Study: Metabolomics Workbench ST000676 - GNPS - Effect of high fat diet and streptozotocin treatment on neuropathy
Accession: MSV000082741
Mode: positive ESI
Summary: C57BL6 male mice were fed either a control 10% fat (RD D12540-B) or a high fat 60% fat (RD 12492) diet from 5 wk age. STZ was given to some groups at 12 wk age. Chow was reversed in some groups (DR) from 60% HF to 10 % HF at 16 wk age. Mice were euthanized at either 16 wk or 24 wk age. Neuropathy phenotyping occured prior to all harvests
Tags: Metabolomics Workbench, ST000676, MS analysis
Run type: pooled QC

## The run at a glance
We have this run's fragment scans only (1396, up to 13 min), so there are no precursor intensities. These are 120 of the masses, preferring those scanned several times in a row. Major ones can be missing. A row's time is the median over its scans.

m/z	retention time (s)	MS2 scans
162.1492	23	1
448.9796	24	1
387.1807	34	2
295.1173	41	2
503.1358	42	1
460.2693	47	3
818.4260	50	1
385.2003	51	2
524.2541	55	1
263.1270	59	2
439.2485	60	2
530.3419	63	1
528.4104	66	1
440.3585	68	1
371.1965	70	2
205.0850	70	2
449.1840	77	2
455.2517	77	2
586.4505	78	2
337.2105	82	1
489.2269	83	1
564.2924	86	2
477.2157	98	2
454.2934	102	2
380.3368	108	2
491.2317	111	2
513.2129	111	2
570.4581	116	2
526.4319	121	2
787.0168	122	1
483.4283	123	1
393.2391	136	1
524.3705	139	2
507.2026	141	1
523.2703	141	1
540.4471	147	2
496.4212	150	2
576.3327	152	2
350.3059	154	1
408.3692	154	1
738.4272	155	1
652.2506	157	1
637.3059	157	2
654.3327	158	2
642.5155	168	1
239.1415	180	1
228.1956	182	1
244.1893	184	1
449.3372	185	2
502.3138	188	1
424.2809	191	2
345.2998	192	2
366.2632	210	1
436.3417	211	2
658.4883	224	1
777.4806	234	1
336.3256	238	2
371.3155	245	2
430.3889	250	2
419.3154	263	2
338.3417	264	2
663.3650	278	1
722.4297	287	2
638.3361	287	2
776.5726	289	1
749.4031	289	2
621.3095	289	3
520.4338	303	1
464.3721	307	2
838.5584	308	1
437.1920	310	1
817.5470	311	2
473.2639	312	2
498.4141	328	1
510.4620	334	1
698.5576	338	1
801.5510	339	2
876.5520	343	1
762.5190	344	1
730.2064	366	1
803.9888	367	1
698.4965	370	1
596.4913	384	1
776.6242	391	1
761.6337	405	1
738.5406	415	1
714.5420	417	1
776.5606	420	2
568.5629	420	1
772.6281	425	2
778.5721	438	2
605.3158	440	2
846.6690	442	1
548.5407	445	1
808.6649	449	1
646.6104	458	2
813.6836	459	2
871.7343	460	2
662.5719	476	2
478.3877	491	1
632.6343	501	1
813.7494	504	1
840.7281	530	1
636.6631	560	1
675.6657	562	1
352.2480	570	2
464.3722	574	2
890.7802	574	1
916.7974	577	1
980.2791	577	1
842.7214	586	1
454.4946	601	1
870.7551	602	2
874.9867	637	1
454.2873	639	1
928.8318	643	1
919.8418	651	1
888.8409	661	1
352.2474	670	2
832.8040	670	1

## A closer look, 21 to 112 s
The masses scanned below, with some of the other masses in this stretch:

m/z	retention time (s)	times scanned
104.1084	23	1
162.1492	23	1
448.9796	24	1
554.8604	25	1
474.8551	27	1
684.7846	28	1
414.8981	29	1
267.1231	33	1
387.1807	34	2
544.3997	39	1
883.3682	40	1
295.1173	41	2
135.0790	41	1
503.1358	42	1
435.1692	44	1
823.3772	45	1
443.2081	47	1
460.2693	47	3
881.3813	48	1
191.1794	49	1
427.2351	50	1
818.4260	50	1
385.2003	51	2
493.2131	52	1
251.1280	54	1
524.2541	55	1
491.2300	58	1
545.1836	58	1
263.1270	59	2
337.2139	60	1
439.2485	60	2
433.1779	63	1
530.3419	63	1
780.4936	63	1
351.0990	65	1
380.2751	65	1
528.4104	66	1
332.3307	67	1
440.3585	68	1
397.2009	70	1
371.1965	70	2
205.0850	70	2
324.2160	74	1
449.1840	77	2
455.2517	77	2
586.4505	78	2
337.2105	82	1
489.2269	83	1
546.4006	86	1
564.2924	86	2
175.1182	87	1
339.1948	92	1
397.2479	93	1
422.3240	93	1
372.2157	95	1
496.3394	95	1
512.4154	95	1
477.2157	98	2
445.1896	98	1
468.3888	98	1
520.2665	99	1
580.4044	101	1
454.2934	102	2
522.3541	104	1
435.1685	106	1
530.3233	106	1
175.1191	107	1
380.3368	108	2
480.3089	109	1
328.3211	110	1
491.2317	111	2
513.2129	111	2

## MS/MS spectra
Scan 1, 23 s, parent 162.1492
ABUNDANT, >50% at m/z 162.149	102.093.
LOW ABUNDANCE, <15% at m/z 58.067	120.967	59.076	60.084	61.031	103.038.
Tentative composition C8H20NO2+. The call may need more than this one scan.

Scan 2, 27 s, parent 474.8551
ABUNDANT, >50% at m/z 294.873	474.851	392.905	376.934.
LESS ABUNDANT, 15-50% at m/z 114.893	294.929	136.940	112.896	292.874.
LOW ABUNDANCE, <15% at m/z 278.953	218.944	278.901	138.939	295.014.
Likely inorganic or metal-containing ion. (p = 0.80)

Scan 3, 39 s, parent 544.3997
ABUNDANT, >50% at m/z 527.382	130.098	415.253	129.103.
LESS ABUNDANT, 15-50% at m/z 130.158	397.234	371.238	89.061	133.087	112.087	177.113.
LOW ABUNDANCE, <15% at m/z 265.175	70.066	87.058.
Low-mass fragments fit 133.087 C6H13O3+, 130.158 C8H20N+, 129.103 C6H13N2O+, 89.061 C4H9O2+, 70.066 C4H8N+. Often a marker: 133.087 (polyethylene glycol unit), 89.061 (polyethylene glycol unit); isomers are possible.

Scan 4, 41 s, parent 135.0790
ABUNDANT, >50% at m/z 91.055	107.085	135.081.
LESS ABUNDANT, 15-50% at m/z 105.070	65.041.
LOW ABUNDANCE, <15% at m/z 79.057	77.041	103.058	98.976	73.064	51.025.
Low-mass fragments fit 107.085 C8H11+, 105.070 C8H9+, 91.055 C7H7+. Often a marker: 91.055 (benzyl or tropylium); isomers are possible.

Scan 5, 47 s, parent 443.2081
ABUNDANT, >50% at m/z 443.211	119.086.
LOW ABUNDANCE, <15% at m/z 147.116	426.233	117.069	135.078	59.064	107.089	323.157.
Low-mass fragments fit 147.116 C11H15+, 119.086 C9H11+.

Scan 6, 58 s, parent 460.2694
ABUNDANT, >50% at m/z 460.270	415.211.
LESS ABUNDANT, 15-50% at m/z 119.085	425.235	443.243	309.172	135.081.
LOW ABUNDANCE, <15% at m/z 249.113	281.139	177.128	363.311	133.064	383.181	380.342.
Ion formula C26H38NO6+; adduct and structure open. (p = 0.99).
Annotated peaks:
119.085 C9H11+
133.064 C9H9O+
135.081 C9H11O+
177.128 C12H17O+
249.113 C14H17O4+
281.139 C15H21O5+
309.172 C20H23NO2+•
415.211 C24H31O6+ (loss of C2H7N)
443.243 C26H35O6+ (loss of NH3)
460.270 C26H38NO6+ (precursor)

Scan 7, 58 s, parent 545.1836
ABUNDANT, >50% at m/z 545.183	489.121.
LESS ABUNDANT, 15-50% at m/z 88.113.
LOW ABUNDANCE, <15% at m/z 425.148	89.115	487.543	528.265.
Neutral losses: C4H8 to 489.121. Low-mass fragments fit 88.113 C5H14N+. Candidate ion formulas, none certain: C32H30KN2O4+ 0.16.

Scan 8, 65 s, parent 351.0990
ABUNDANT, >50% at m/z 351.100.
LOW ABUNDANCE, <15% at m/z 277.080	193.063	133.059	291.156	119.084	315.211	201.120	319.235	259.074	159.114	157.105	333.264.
Tentative composition C19H20KO4+. Another ion of the same compound would help confirm this.

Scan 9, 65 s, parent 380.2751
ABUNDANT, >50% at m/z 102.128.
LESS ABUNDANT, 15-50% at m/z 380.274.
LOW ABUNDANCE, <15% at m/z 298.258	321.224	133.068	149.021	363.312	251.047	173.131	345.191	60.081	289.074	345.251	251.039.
Low-mass fragments fit 102.128 C6H16N+, 60.081 C3H10N+.

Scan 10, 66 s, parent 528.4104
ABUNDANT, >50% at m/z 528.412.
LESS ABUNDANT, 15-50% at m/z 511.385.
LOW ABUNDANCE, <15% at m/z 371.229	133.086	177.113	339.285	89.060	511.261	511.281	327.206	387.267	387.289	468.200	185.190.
[M+NH4]+ of C26H54O9; a weak lead is CCCCCCCCCCOCCOCCOCCOCCOCCOCCOCCOCCO or something close to it. (p = 0.53). Likely class: Organooxygen compounds.
Annotated peaks:
89.060 C4H9O2+
133.086 C6H13O3+
177.113 C8H17O4+
185.190 C12H25O+
371.229 C16H35O9+
511.385 C26H55O9+ (loss of NH3)
528.412 C26H58NO9+ (precursor)

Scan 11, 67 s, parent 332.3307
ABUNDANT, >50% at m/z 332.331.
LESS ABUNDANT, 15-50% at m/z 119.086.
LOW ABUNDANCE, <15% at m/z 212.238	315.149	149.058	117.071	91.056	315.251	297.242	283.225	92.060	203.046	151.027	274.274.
Ion formula C23H42N+; adduct and structure open. This scan alone may not settle the call. (p = 0.91).
Annotated peaks:
119.086 C9H11+
212.238 C14H30N+
332.331 C23H42N+ (precursor)

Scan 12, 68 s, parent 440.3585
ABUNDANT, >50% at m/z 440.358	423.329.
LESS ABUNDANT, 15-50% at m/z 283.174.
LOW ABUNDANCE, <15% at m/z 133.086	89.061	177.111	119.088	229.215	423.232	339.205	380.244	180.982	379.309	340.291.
[M+NH4]+ of C22H46O7; a weak lead is CCCCCCCCCCOCCOCCOCCOCCOCCOCCO or something close to it. (p = 0.53). Likely class: Organooxygen compounds.
Annotated peaks:
133.086 C6H13O3+
177.111 C8H17O4+
229.215 C14H29O2+
283.174 C12H27O7+
423.329 C22H47O7+ (loss of NH3)
440.358 C22H50NO7+ (precursor)

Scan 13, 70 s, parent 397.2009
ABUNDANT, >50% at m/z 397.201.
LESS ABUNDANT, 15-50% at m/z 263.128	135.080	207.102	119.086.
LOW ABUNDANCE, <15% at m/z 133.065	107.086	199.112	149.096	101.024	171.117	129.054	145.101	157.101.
Tentative composition C24H29O5+. (p = 0.58).
Possible structures for C24H30O6 [M+H-H2O]+ (probability):
0.10 Dimethyldibenzylidene sorbitol, Cc1ccc(C2OC3COC(c4ccc(C)c(C)c4)OC3C(C(O)CO)O2)cc1C
0.03 Cc1cc(C)cc(C2OC3COC(c4cc(C)cc(C)c4)OC3C(C(O)CO)O2)c1
0.87 none of these
Annotated peaks:
101.024 C4H5O3+
107.086 C8H11+
119.086 C9H11+
129.054 C6H9O3+
133.065 C9H9O+
135.080 C9H11O+
145.101 C11H13+
149.096 C10H13O+
157.101 C12H13+
171.117 C13H15+
199.112 C14H15O+
207.102 C12H15O3+
263.128 C15H19O4+
397.201 C24H29O5+ (precursor)

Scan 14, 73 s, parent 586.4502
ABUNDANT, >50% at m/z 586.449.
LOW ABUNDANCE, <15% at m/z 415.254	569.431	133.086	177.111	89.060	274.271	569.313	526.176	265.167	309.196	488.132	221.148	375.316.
[M+NH4]+ of C29H60O10; a weak lead is CCCCCCCCCCCOCCOCCOCCOCCOCCOCCOCCOCCOCCO or something close to it. (p = 0.50). Likely class: Organooxygen compounds.
Possible structures for C29H60O10 [M+NH4]+ (probability):
0.24 CCCCCCCCCCCOCCOCCOCCOCCOCCOCCOCCOCCOCCO
0.05 CCCCCCCCCC(C)OCCOCCOCCOCCOCCOCCOCCOCCOCCO (in silico)
0.71 none of these
Annotated peaks:
89.060 C4H9O2+
133.086 C6H13O3+
177.111 C8H17O4+
415.254 C18H39O10+
586.449 C29H64NO10+ (precursor)

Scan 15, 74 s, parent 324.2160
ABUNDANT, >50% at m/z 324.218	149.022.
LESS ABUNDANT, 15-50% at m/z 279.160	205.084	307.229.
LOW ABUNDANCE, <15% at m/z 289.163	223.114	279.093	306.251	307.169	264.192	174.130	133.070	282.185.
Tentative composition C18H30NO4+. This scan alone may not settle the call.

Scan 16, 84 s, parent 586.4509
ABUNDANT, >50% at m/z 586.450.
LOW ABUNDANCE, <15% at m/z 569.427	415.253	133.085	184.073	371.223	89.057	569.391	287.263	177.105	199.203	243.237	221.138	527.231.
Likely formula C29H60O10 ([M+NH4]+, ion C29H64NO10+). (p = 0.91). Likely class: Organooxygen compounds.
Possible structures for C29H60O10 [M+NH4]+ (probability):
0.23 CCCCCCCCCCCOCCOCCOCCOCCOCCOCCOCCOCCOCCO
0.05 CCCCCCCCCC(C)OCCOCCOCCOCCOCCOCCOCCOCCOCCO (in silico)
0.72 none of these
Annotated peaks:
133.085 C6H13O3+
221.138 C10H21O5+
415.253 C18H39O10+
569.427 C29H61O10+ (loss of NH3)
586.450 C29H64NO10+ (precursor)

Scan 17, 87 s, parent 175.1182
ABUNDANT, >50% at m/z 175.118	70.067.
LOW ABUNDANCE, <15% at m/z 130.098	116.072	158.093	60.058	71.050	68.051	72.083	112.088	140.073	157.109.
[M+H]+ of Arginine (C6H14N4O2); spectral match. N=C(N)NCCCC(N)C(=O)O. Compound class: Organic acids and derivatives > Carboxylic acids and derivatives.
Annotated peaks:
71.050 C4H7O+
130.098 C5H12N3O+ (loss of CH3NO)
158.093 C6H12N3O2+ (loss of NH3)
175.118 C6H15N4O2+ (precursor)

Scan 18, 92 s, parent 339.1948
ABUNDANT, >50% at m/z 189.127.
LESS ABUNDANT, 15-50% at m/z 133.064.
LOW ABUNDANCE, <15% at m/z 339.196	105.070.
Ion formula C22H27O3+; adduct and structure open. (p = 0.99).
Annotated peaks:
133.064 C9H9O+
189.127 C13H17O+
339.196 C22H27O3+ (precursor)

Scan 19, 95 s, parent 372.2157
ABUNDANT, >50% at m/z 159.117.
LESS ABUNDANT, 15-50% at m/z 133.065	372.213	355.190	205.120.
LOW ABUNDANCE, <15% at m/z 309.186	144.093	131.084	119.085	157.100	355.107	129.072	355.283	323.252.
Likely formula C22H26O4 ([M+NH4]+, ion C22H30NO4+). (p = 0.94).
Annotated peaks:
119.085 C9H11+
133.065 C9H9O+
159.117 C12H15+
309.186 C21H25O2+ (loss of CH5NO2)
355.190 C22H27O4+ (loss of NH3)
372.213 C22H30NO4+ (precursor)

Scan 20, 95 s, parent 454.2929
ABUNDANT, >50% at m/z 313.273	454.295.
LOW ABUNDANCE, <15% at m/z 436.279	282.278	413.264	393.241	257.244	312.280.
[M+H]+ of LPE 16:0, C21H44NO7P (rule-based lipid annotation).
Annotated peaks:
313.273 C19H37O3+
436.279 C21H43NO6P+ (loss of H2O)
454.295 C21H45NO7P+ (precursor)

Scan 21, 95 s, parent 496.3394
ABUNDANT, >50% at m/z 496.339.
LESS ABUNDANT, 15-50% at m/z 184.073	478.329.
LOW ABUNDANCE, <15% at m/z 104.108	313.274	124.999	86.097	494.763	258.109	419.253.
lysophosphatidylcholine; LPC 16:0; C24H50NO7P; [M+H]+.
Annotated peaks:
86.097 C5H12N+
104.108 C5H14NO+
124.999 C2H6O4P+
184.073 C5H15NO4P+
313.274 C19H37O3+
478.329 C24H49NO6P+ (loss of H2O)
496.339 C24H51NO7P+ (precursor)

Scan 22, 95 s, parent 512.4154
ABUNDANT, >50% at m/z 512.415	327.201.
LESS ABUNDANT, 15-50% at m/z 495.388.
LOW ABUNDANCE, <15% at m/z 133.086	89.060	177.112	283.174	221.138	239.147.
Likely formula C26H54O8 ([M+NH4]+, ion C26H58NO8+). (p = 0.97). Likely class: Organooxygen compounds.
Possible structures for C26H54O8 [M+NH4]+ (probability):
0.18 Dodecylheptaglycol, CCCCCCCCCCCCOCCOCCOCCOCCOCCOCCOCCO
0.07 CCCCCCCCCCC(C)OCCOCCOCCOCCOCCOCCOCCO (in silico)
0.06 CCCCCCCC(CCCC)OCCOCCOCCOCCOCCOCCOCCO
0.69 none of these
Annotated peaks:
89.060 C4H9O2+
133.086 C6H13O3+
177.112 C8H17O4+
327.201 C14H31O8+
495.388 C26H55O8+ (loss of NH3)
512.415 C26H58NO8+ (precursor)

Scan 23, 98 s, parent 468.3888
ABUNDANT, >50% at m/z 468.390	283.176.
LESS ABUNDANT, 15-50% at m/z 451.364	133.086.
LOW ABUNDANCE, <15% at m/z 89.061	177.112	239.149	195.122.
Likely formula C24H50O7 ([M+NH4]+, ion C24H54NO7+). (p = 0.98). Likely class: Organooxygen compounds.
Possible structures for C24H50O7 [M+NH4]+ (probability):
0.45 Hexaethylene glycol monododecyl ether, CCCCCCCCCCCCOCCOCCOCCOCCOCCOCCO
0.04 CCCCCCCCCCC(C)OCCOCCOCCOCCOCCOCCO (in silico)
0.03 CCCCCCCC(CCCC)OCCOCCOCCOCCOCCOCCO
0.48 none of these
Annotated peaks:
239.149 C10H23O6+
283.176 C12H27O7+
451.364 C24H51O7+ (loss of NH3)
468.390 C24H54NO7+ (precursor)

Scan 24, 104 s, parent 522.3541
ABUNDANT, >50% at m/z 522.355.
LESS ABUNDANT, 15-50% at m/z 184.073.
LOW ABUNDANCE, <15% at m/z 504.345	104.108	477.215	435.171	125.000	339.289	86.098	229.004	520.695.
LPC 18:1, C26H52NO7P, [M+H]+; lysophosphatidylcholine by its class-specific fragments.
Annotated peaks:
184.073 C5H15NO4P+
504.345 C26H51NO6P+ (loss of H2O)
522.355 C26H53NO7P+ (precursor)

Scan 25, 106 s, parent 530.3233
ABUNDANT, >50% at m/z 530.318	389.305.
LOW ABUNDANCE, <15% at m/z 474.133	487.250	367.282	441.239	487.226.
Fragments are those of a lysophosphatidylethanolamine. Mass fits LPE 22:4, C27H48NO7P, as [M+H]+.
Annotated peaks:
367.282 C22H39O4+
389.305 C25H41O3+
530.318 C27H49NO7P+ (precursor)

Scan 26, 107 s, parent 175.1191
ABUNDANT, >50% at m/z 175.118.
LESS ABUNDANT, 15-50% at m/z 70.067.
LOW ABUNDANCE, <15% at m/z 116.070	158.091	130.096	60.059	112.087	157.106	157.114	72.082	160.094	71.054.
C6H14N4O2, seen as [M+H]+. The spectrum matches Arginine, N=C(N)NCCCC(N)C(=O)O (MSI level 2). (Carboxylic acids and derivatives).
Annotated peaks:
112.087 C5H10N3+ (loss of CH5NO2)
116.070 C5H10NO2+ (*CCCC(N)C(=O)O)
130.096 C5H12N3O+ (loss of CH3NO)
158.091 C6H12N3O2+ (loss of NH3)
175.118 C6H15N4O2+ (precursor)

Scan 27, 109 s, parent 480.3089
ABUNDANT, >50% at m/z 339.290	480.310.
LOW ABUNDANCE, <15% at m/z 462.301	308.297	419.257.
Level 3: LPE 18:1 | C23H46NO7P | [M+H]+.
Annotated peaks:
339.290 C21H39O3+
480.310 C23H47NO7P+ (precursor)

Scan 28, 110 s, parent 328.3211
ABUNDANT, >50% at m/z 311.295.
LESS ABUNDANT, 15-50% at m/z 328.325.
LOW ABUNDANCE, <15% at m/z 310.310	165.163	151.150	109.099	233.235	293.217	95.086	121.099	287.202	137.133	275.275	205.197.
Ion formula C20H42NO2+; adduct and structure open. (p = 1.00).
Annotated peaks:
95.086 C7H11+
137.133 C10H17+
165.163 C12H21+
310.310 C20H40NO+ (loss of H2O)
311.295 C20H39O2+ (loss of NH3)

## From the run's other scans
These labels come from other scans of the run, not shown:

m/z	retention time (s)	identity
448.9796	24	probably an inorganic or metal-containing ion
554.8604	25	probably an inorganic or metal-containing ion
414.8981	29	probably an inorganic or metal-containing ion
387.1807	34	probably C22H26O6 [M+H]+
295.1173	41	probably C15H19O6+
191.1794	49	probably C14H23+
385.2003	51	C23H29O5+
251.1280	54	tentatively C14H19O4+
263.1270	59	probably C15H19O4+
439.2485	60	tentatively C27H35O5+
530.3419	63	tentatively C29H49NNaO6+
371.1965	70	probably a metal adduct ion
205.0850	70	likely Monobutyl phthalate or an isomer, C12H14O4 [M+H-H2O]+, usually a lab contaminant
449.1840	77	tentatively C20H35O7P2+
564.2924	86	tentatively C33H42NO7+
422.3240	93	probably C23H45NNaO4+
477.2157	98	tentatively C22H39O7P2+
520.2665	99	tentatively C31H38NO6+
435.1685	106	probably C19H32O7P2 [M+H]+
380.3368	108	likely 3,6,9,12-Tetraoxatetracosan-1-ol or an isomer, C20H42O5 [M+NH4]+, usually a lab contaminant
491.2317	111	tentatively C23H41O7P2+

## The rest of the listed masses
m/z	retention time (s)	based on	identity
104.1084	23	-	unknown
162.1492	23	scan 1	tentatively C8H20NO2+
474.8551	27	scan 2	probably an inorganic or metal-containing ion
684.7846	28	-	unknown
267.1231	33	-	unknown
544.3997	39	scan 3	unknown
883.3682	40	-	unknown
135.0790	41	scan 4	unknown
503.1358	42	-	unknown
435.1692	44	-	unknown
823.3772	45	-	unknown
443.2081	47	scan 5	unknown
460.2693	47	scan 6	C26H38NO6+
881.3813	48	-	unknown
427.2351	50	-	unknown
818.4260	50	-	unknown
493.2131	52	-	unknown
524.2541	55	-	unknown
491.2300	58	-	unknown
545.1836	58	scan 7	unknown
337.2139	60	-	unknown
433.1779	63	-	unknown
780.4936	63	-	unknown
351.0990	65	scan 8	tentatively C19H20KO4+
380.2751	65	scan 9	unknown
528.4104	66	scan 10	tentatively CCCCCCCCCCOCCOCCOCCOCCOCCOCCOCCOCCO or an isomer, C26H54O9 [M+NH4]+, usually a lab contaminant
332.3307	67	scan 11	probably C23H42N+
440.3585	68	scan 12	tentatively CCCCCCCCCCOCCOCCOCCOCCOCCOCCO or an isomer, C22H46O7 [M+NH4]+, usually a lab contaminant
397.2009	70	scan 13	tentatively C24H29O5+
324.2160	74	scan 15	tentatively C18H30NO4+
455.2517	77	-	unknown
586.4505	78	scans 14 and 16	tentatively CCCCCCCCCCCOCCOCCOCCOCCOCCOCCOCCOCCOCCO or an isomer, C29H60O10 [M+NH4]+, usually a lab contaminant
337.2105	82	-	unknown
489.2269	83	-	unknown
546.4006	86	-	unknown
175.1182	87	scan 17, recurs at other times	putatively Arginine, C6H14N4O2 [M+H]+ (perhaps background, or a peak's tail)
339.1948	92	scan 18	C22H27O3+
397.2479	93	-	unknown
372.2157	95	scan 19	probably C22H26O4 [M+NH4]+
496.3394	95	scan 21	LPC 16:0, C24H50NO7P [M+H]+
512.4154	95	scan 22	probably C26H54O8 [M+NH4]+, in a PEG-type series, so probably a contaminant
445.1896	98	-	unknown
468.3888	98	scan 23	probably C24H50O7 [M+NH4]+, in a PEG-type series, so probably a contaminant
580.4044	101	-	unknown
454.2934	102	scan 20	LPE 16:0, C21H44NO7P [M+H]+
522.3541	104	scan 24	LPC 18:1, C26H52NO7P [M+H]+
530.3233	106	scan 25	LPE 22:4, C27H48NO7P [M+H]+
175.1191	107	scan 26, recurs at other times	putatively Arginine, C6H14N4O2 [M+H]+ (perhaps background, or a peak's tail)
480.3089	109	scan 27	LPE 18:1, C23H46NO7P [M+H]+
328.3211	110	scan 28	C20H42NO2+
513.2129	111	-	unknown